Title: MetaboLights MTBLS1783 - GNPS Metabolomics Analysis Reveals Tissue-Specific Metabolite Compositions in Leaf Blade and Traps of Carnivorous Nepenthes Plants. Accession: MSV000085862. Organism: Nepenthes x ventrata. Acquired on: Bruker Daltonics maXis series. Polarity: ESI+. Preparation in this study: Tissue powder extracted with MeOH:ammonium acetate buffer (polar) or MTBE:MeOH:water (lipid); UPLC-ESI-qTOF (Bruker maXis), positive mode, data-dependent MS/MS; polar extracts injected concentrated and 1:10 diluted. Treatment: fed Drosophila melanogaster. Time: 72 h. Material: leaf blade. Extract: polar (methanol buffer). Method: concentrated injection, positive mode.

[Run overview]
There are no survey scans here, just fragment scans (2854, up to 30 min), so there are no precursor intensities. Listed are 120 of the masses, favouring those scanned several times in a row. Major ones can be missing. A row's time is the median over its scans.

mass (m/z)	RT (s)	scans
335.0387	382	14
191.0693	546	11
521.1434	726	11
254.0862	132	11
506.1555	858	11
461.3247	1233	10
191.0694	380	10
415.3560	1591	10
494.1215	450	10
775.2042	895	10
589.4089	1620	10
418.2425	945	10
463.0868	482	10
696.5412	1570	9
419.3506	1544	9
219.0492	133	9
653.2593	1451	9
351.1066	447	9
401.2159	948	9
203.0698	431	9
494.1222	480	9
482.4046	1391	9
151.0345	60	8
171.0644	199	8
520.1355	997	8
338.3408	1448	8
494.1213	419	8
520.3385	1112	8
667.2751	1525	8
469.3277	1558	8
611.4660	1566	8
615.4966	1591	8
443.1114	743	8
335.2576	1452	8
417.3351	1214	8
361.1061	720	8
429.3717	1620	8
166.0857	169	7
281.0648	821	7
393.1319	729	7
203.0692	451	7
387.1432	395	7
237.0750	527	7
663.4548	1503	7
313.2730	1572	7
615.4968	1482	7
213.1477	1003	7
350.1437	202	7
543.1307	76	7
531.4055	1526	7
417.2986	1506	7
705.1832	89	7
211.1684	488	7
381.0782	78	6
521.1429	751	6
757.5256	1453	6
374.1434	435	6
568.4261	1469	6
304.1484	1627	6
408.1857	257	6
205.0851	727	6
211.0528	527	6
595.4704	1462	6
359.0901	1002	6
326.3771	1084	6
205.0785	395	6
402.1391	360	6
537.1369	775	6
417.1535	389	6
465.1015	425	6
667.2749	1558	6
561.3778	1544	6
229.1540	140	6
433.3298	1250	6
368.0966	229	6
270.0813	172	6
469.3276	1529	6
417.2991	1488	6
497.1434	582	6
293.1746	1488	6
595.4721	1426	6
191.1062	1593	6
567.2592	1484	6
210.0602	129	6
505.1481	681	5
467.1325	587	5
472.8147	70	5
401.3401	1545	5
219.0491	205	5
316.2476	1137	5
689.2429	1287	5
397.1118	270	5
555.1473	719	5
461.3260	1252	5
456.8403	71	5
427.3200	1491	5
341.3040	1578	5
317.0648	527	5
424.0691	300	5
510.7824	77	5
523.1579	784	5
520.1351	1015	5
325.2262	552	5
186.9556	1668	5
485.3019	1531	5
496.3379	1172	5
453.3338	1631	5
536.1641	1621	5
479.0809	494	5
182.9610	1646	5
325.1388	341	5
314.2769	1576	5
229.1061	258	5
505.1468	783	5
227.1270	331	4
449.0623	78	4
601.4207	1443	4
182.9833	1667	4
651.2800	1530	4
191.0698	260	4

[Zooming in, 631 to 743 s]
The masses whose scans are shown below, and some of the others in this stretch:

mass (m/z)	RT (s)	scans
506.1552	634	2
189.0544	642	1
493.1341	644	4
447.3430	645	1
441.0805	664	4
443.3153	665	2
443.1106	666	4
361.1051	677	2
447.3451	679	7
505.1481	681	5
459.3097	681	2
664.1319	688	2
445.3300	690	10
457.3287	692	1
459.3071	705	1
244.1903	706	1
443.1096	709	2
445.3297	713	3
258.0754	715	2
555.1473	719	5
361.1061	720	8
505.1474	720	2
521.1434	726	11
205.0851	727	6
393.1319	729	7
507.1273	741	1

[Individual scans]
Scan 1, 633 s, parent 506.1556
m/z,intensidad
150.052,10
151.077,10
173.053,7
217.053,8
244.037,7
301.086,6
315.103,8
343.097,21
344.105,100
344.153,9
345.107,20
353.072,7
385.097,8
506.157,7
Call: Losses from the precursor: C6H10O5 to 344.105.

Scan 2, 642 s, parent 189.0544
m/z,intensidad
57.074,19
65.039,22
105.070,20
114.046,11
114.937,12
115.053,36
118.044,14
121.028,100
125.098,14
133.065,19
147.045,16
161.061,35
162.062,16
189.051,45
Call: Ion formula probably C11H9O3+. This spectrum alone may not be enough to confirm it.
Possible structures for C11H8O3 [M+H]+ (probability):
- Plumbagin, CC1=CC(=O)c2c(O)cccc2C1=O: 43%
- Isoplumbagin, CC1=CC(=O)c2cccc(O)c2C1=O: 5%
- not listed: 52%
Peak assignments:
- 147.045 C9H7O2+ (C2H2O lost)
- 133.065 C9H9O+ (C2O2 lost)
- 121.028 C7H5O2+ (C4H4O lost)
- 114.046 C9H6+•
- 105.070 C8H9+ (C3O3 lost)
- 65.039 C5H5+

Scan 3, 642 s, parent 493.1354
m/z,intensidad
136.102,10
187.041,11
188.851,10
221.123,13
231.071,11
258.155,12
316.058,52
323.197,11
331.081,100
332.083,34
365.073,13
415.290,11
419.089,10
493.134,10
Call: Ion formula probably C23H25O12+. A better scan would help confirm this.
Peak assignments:
- 493.134 C23H25O12+ (precursor)
- 365.073 C13H17O12+
- 331.081 C17H15O7+
- 316.058 C16H12O7+•
- 231.071 C6H15O9+

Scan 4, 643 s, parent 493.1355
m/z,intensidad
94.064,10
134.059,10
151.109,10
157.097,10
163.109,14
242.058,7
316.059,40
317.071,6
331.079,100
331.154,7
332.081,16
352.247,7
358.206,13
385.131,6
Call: Ion formula probably C23H25O12+. A better scan would help confirm this.
Peak assignments:
- 331.154 C19H23O5+
- 331.079 C17H15O7+
- 317.071 C9H17O12+
- 316.059 C16H12O7+•

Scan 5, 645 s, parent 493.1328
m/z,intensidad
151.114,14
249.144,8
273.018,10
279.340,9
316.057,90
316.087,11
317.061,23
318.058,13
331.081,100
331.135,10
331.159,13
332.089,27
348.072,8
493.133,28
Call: Ion formula C23H25O12+; adduct and structure open. Class: Flavonoids.
Peak assignments:
- 493.133 C23H25O12+ (precursor)
- 332.089 C17H16O7+•
- 331.081 C17H15O7+
- 318.058 C12H14O10+•
- 316.057 C16H12O7+•

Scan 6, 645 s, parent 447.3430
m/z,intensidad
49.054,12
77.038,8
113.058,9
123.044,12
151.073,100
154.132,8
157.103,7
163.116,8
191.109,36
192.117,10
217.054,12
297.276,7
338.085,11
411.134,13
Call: Ion formula probably C28H47O4+. A better scan would help confirm this. Some main peaks are unassigned, so the spectrum may be mixed.

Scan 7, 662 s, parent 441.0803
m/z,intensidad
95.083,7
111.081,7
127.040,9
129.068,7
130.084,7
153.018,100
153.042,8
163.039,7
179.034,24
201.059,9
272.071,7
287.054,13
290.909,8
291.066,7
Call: Ion formula C22H17O10+; adduct and structure open. Class: Flavonoids.
Peak assignments:
- 291.066 C18H11O4+
- 287.054 C15H11O6+
- 179.034 C9H7O4+
- 163.039 C9H7O3+
- 153.018 C7H5O4+

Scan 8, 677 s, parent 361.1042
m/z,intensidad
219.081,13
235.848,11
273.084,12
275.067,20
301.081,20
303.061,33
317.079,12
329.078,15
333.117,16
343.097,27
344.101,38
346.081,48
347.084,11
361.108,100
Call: Losses from the precursor: CH4O to 329.078.

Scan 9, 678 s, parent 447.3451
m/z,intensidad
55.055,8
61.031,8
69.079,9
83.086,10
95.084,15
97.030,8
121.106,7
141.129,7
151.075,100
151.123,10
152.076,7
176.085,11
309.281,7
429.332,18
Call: Ion formula C28H47O4+; adduct and structure open.
Possible structures for C28H46O4 [M+H]+ (probability):
- 13'-Carboxy-gamma-tocopherol, Cc1c(O)cc2c(c1C)OC(C)(CCCC(C)CCCC(C)CCCC(C)C(=O)O)CC2: 20%
- COc1cc(C)c2c(c1)CCC(C)(CCCC(C)CCCC(C)CCCC(C)C(=O)O)O2: 4%
- not listed: 76%
Peak assignments:
- 151.075 C9H11O2+
- 83.086 C6H11+
- 55.055 C4H7+

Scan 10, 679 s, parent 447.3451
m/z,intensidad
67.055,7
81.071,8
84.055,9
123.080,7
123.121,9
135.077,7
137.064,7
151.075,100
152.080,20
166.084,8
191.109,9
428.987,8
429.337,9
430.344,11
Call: Ion formula C28H47O4+; adduct and structure open. Class: Prenol lipids.
Possible structures for C28H46O4 [M+H]+ (probability):
- 13'-Carboxy-gamma-tocopherol, Cc1c(O)cc2c(c1C)OC(C)(CCCC(C)CCCC(C)CCCC(C)C(=O)O)CC2: 14%
- COc1cc(C)c2c(c1)CCC(C)(CCCC(C)CCCC(C)CCCC(C)C(=O)O)O2: 8%
- not listed: 78%
Peak assignments:
- 430.344 C28H46O3+•
- 429.337 C28H45O3+ (H2O lost)
- 151.075 C9H11O2+
- 123.080 C8H11O+

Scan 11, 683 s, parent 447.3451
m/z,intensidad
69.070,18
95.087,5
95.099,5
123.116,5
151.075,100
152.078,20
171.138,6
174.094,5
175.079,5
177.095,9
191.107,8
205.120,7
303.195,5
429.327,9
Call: Ion formula C28H47O4+; adduct and structure open. Class: Prenol lipids.
Possible structures for C28H46O4 [M+H]+ (probability):
- 13'-Carboxy-gamma-tocopherol, Cc1c(O)cc2c(c1C)OC(C)(CCCC(C)CCCC(C)CCCC(C)C(=O)O)CC2: 19%
- COc1cc(C)c2c(c1)CCC(C)(CCCC(C)CCCC(C)CCCC(C)C(=O)O)O2: 3%
- not listed: 78%
Peak assignments:
- 303.195 C19H27O3+
- 191.107 C12H15O2+
- 171.138 C10H19O2+
- 151.075 C9H11O2+
- 123.116 C9H15+
- 69.070 C5H9+

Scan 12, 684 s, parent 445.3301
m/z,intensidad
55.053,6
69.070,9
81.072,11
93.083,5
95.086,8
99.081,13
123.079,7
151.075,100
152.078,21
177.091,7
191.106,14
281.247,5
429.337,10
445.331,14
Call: Ion formula C28H45O4+; adduct and structure open. Class: Prenol lipids.
Peak assignments:
- 445.331 C28H45O4+ (precursor)
- 281.247 C18H33O2+
- 191.106 C12H15O2+
- 177.091 C11H13O2+
- 151.075 C9H11O2+
- 95.086 C7H11+
- 69.070 C5H9+
- 55.053 C4H7+

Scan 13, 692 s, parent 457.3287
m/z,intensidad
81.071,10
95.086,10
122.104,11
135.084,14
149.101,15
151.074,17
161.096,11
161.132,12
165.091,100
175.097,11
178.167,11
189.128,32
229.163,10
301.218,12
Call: Ion formula probably C29H45O4+.
Peak assignments:
- 189.128 C13H17O+
- 175.097 C8H15O4+
- 165.091 C10H13O2+
- 161.132 C12H17+
- 161.096 C11H13O+
- 95.086 C7H11+

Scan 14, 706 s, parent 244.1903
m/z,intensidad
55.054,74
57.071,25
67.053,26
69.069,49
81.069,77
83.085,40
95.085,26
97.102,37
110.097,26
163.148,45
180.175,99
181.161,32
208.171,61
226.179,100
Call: Ion formula C13H26NO3+; adduct and structure open.
Peak assignments:
- 226.179 C13H24NO2+ (H2O lost)
- 180.175 C12H22N+ (CH2O2 + H2O lost)
- 163.148 C12H19+
- 110.097 C7H12N+
- 95.085 C7H11+
- 83.085 C6H11+
- 81.069 C6H9+
- 69.069 C5H9+
- 55.054 C4H7+

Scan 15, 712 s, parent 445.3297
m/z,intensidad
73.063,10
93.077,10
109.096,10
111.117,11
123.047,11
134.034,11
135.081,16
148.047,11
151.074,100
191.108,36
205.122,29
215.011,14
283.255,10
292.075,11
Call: Ion formula probably C28H45O4+.
Peak assignments:
- 205.122 C13H17O2+
- 151.074 C9H11O2+
- 135.081 C9H11O+
- 111.117 C8H15+

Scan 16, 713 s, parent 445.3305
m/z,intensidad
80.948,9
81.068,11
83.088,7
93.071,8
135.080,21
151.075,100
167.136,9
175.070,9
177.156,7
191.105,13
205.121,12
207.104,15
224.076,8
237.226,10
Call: Ion formula C28H45O4+; adduct and structure open. Class: Prenol lipids.
Peak assignments:
- 205.121 C13H17O2+
- 151.075 C9H11O2+
- 135.080 C9H11O+

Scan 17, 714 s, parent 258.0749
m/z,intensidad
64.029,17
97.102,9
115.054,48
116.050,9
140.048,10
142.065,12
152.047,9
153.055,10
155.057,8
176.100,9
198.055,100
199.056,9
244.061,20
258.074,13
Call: Ion C14H12NO4+, likely [M+H]+ of C14H11NO4; structure open.
Peak assignments:
- 258.074 C14H12NO4+ (precursor)
- 244.061 C13H10NO4+ (CH2 lost)
- 198.055 C12H8NO2+ (C2H4O2 lost)
- 153.055 C8H9O3+
- 142.065 C10H8N+
- 116.050 C8H6N+
- 115.054 C9H7+

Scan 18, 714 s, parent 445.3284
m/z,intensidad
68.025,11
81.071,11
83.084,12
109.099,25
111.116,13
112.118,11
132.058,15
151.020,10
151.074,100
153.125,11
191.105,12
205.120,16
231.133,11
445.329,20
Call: Ion formula C28H45O4+; adduct and structure open. A better scan would help confirm this.

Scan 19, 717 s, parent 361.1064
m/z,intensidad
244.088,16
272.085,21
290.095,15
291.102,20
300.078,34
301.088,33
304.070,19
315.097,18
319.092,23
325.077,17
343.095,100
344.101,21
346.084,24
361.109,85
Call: Ion formula C22H17O5+; adduct and structure open.

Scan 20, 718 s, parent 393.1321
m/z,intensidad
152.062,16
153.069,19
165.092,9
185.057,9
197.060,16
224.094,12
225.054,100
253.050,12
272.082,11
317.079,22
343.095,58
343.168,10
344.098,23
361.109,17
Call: Ion formula probably C23H21O6+.
Peak assignments:
- 343.095 C22H15O4+
- 317.079 C20H13O4+ (C3H8O2 lost)
- 272.082 C19H12O2+•
- 253.050 C15H9O4+
- 225.054 C14H9O3+
- 197.060 C13H9O2+
- 153.069 C12H9+
- 152.062 C12H8+•

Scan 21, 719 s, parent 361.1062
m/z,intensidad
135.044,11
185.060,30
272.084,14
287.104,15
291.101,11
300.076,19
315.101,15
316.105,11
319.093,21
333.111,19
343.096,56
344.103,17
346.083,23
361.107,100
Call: Ion formula C22H17O5+; adduct and structure open.
Peak assignments:
- 361.107 C22H17O5+ (precursor)
- 346.083 C21H14O5+•
- 344.103 C22H16O4+•
- 343.096 C22H15O4+ (H2O lost)
- 333.111 C21H17O4+ (CO lost)
- 315.101 C21H15O3+ (CH2O2 lost)
- 300.076 C20H12O3+•
- 291.101 C19H15O3+ (C3H2O2 lost)
- 287.104 C20H15O2+ (C2H2O3 lost)
- 272.084 C19H12O2+•
- 185.060 C12H9O2+
- 135.044 C8H7O2+

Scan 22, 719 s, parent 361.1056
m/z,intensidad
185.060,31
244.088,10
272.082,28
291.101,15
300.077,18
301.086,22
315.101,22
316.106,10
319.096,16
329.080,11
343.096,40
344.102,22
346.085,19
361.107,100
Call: Ion C22H17O5+, likely [M+H]+ of C22H16O5; structure open.
Peak assignments:
- 361.107 C22H17O5+ (precursor)
- 346.085 C21H14O5+•
- 344.102 C22H16O4+•
- 343.096 C22H15O4+ (H2O lost)
- 329.080 C21H13O4+ (CH4O lost)
- 319.096 C20H15O4+ (C2H2O lost)
- 315.101 C21H15O3+ (CH2O2 lost)
- 301.086 C20H13O3+ (C2H4O2 lost)
- 300.077 C20H12O3+•
- 291.101 C19H15O3+ (C3H2O2 lost)
- 272.082 C19H12O2+•
- 244.088 C18H12O+•
- 185.060 C12H9O2+

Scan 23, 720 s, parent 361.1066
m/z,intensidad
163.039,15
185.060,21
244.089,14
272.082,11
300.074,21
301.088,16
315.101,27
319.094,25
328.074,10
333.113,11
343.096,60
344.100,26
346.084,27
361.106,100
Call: Ion formula C22H17O5+; adduct and structure open. A better scan would help confirm this.
Peak assignments:
- 361.106 C22H17O5+ (precursor)
- 346.084 C21H14O5+•
- 343.096 C22H15O4+ (H2O lost)
- 333.113 C21H17O4+ (CO lost)
- 328.074 C21H12O4+•
- 319.094 C20H15O4+ (C2H2O lost)
- 315.101 C21H15O3+ (CH2O2 lost)
- 272.082 C19H12O2+•
- 244.089 C18H12O+•
- 185.060 C12H9O2+
- 163.039 C9H7O3+

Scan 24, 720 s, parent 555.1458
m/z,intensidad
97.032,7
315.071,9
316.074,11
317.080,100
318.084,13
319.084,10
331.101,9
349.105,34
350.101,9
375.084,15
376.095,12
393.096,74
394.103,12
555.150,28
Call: Losses from the precursor: C6H10O5 to 393.096, C6H12O6 to 375.084.

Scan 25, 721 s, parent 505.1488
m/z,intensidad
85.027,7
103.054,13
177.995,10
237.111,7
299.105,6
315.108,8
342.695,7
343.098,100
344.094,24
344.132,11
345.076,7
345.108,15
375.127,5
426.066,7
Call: Losses from the precursor: C6H10O5 to 343.098. By mass alone: 103.054 C8H7+, 85.027 C4H5O2+.

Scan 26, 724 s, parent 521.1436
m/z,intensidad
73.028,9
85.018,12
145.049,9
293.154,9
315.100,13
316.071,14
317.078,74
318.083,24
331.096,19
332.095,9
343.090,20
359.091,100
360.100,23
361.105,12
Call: Losses from the precursor: C6H10O5 to 359.091. By mass alone: 73.028 C3H5O2+.

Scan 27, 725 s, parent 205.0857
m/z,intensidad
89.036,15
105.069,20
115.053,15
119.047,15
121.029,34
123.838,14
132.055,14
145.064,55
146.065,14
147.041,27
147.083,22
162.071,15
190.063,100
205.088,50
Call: Ion formula C12H13O3+; adduct and structure open. A better scan would help confirm this.
Peak assignments:
- 190.063 C11H10O3+•
- 145.064 C10H9O+ (C2H4O2 lost)
- 121.029 C7H5O2+ (C5H8O lost)
- 115.053 C9H7+ (C3H6O3 lost)

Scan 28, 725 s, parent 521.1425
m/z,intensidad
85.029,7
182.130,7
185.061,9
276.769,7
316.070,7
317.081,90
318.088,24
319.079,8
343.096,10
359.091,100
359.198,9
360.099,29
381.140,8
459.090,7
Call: Losses from the precursor: C6H10O5 to 359.091. By mass alone: 85.029 C4H5O2+.

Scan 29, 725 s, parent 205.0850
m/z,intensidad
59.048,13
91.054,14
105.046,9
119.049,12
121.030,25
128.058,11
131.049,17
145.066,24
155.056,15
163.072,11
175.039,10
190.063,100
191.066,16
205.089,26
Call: Ion formula C12H13O3+; adduct and structure open.
Peak assignments:
- 190.063 C11H10O3+•
- 175.039 C10H7O3+ (C2H6 lost)
- 131.049 C9H7O+ (C3H6O2 lost)
- 119.049 C8H7O+ (C4H6O2 lost)
- 91.054 C7H7+
- 59.048 C3H7O+

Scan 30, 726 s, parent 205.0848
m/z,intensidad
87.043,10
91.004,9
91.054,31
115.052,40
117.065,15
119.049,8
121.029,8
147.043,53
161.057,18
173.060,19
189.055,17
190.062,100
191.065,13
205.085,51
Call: Ion C12H13O3+, likely [M+H]+ of C12H12O3; structure open.
Possible structures for C12H12O3 [M+H]+ (probability):
- 6,8-dimethoxynaphthalen-1-ol, COc1cc(OC)c2c(O)cccc2c1: 19%
- not listed: 81%
Peak assignments:
- 205.085 C12H13O3+ (precursor)
- 190.062 C11H10O3+•
- 189.055 C11H9O3+ (CH4 lost)
- 173.060 C11H9O2+ (CH4O lost)
- 147.043 C9H7O2+ (C3H6O lost)
- 121.029 C7H5O2+ (C5H8O lost)
- 119.049 C8H7O+ (C4H6O2 lost)
- 91.054 C7H7+
- 87.043 C4H7O2+

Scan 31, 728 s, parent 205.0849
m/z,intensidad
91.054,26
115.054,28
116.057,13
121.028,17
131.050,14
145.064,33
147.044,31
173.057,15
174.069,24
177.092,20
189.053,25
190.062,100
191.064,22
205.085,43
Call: Ion formula C12H13O3+; adduct and structure open. A better scan would help confirm this.
Peak assignments:
- 205.085 C12H13O3+ (precursor)
- 190.062 C11H10O3+•
- 147.044 C9H7O2+ (C3H6O lost)
- 145.064 C10H9O+ (C2H4O2 lost)
- 131.050 C9H7O+ (C3H6O2 lost)
- 121.028 C7H5O2+ (C5H8O lost)
- 115.054 C9H7+ (C3H6O3 lost)
- 91.054 C7H7+

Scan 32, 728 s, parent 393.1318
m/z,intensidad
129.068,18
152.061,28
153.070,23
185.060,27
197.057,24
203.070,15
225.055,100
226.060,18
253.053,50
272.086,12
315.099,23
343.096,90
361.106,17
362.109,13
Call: Ion formula probably C23H21O6+.
Peak assignments:
- 361.106 C22H17O5+ (CH4O lost)
- 343.096 C22H15O4+
- 315.099 C21H15O3+ (C2H6O3 lost)
- 225.055 C14H9O3+
- 203.070 C12H11O3+
- 185.060 C12H9O2+
- 153.070 C12H9+
- 152.061 C12H8+•

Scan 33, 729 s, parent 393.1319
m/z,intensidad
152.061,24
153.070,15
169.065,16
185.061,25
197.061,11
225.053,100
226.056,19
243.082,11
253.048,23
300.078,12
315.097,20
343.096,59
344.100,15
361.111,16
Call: Ion formula probably C23H21O6+.
Peak assignments:
- 343.096 C22H15O4+
- 300.078 C20H12O3+•
- 253.048 C15H9O4+
- 225.053 C14H9O3+
- 169.065 C12H9O+
- 153.070 C12H9+
- 152.061 C12H8+•

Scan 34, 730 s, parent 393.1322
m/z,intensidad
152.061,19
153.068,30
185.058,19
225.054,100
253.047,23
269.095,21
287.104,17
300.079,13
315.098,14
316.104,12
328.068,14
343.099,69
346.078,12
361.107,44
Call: Ion formula C23H21O6+; adduct and structure open. A better scan would help confirm this.

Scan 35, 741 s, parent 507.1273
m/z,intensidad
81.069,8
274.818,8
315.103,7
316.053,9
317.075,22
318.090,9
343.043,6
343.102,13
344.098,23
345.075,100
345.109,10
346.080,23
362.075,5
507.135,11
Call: Losses from the precursor: C6H10O5 to 345.075. By mass alone: 81.069 C6H9+.

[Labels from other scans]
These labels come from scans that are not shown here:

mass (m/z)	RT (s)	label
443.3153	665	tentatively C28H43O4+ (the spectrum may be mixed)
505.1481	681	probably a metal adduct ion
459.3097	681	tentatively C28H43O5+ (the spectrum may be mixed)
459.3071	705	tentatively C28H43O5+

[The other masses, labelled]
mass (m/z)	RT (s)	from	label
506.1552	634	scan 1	unknown
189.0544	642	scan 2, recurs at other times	tentatively C11H9O3+ (perhaps background, or a peak's tail)
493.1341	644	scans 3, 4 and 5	tentatively C23H25O12+
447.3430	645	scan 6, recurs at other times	tentatively C28H47O4+ (the spectrum may be mixed) (perhaps background, or a peak's tail)
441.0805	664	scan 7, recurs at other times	C22H17O10+ (perhaps background, or a peak's tail)
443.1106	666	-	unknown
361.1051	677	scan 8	unknown
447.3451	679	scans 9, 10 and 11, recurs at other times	C28H47O4+ (perhaps background, or a peak's tail)
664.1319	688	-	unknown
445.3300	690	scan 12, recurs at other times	C28H45O4+ (perhaps background, or a peak's tail)
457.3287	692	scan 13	tentatively C29H45O4+
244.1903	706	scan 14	C13H26NO3+
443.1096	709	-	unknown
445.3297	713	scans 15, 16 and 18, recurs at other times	tentatively C28H45O4+ (perhaps background, or a peak's tail)
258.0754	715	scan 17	probably C14H11NO4 [M+H]+
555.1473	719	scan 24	unknown
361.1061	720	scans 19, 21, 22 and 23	probably C22H16O5 [M+H]+
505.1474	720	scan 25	unknown
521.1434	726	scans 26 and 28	unknown
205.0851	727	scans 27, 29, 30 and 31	probably C12H12O3 [M+H]+
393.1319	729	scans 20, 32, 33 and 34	tentatively C23H21O6+
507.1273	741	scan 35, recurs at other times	unknown (perhaps background, or a peak's tail)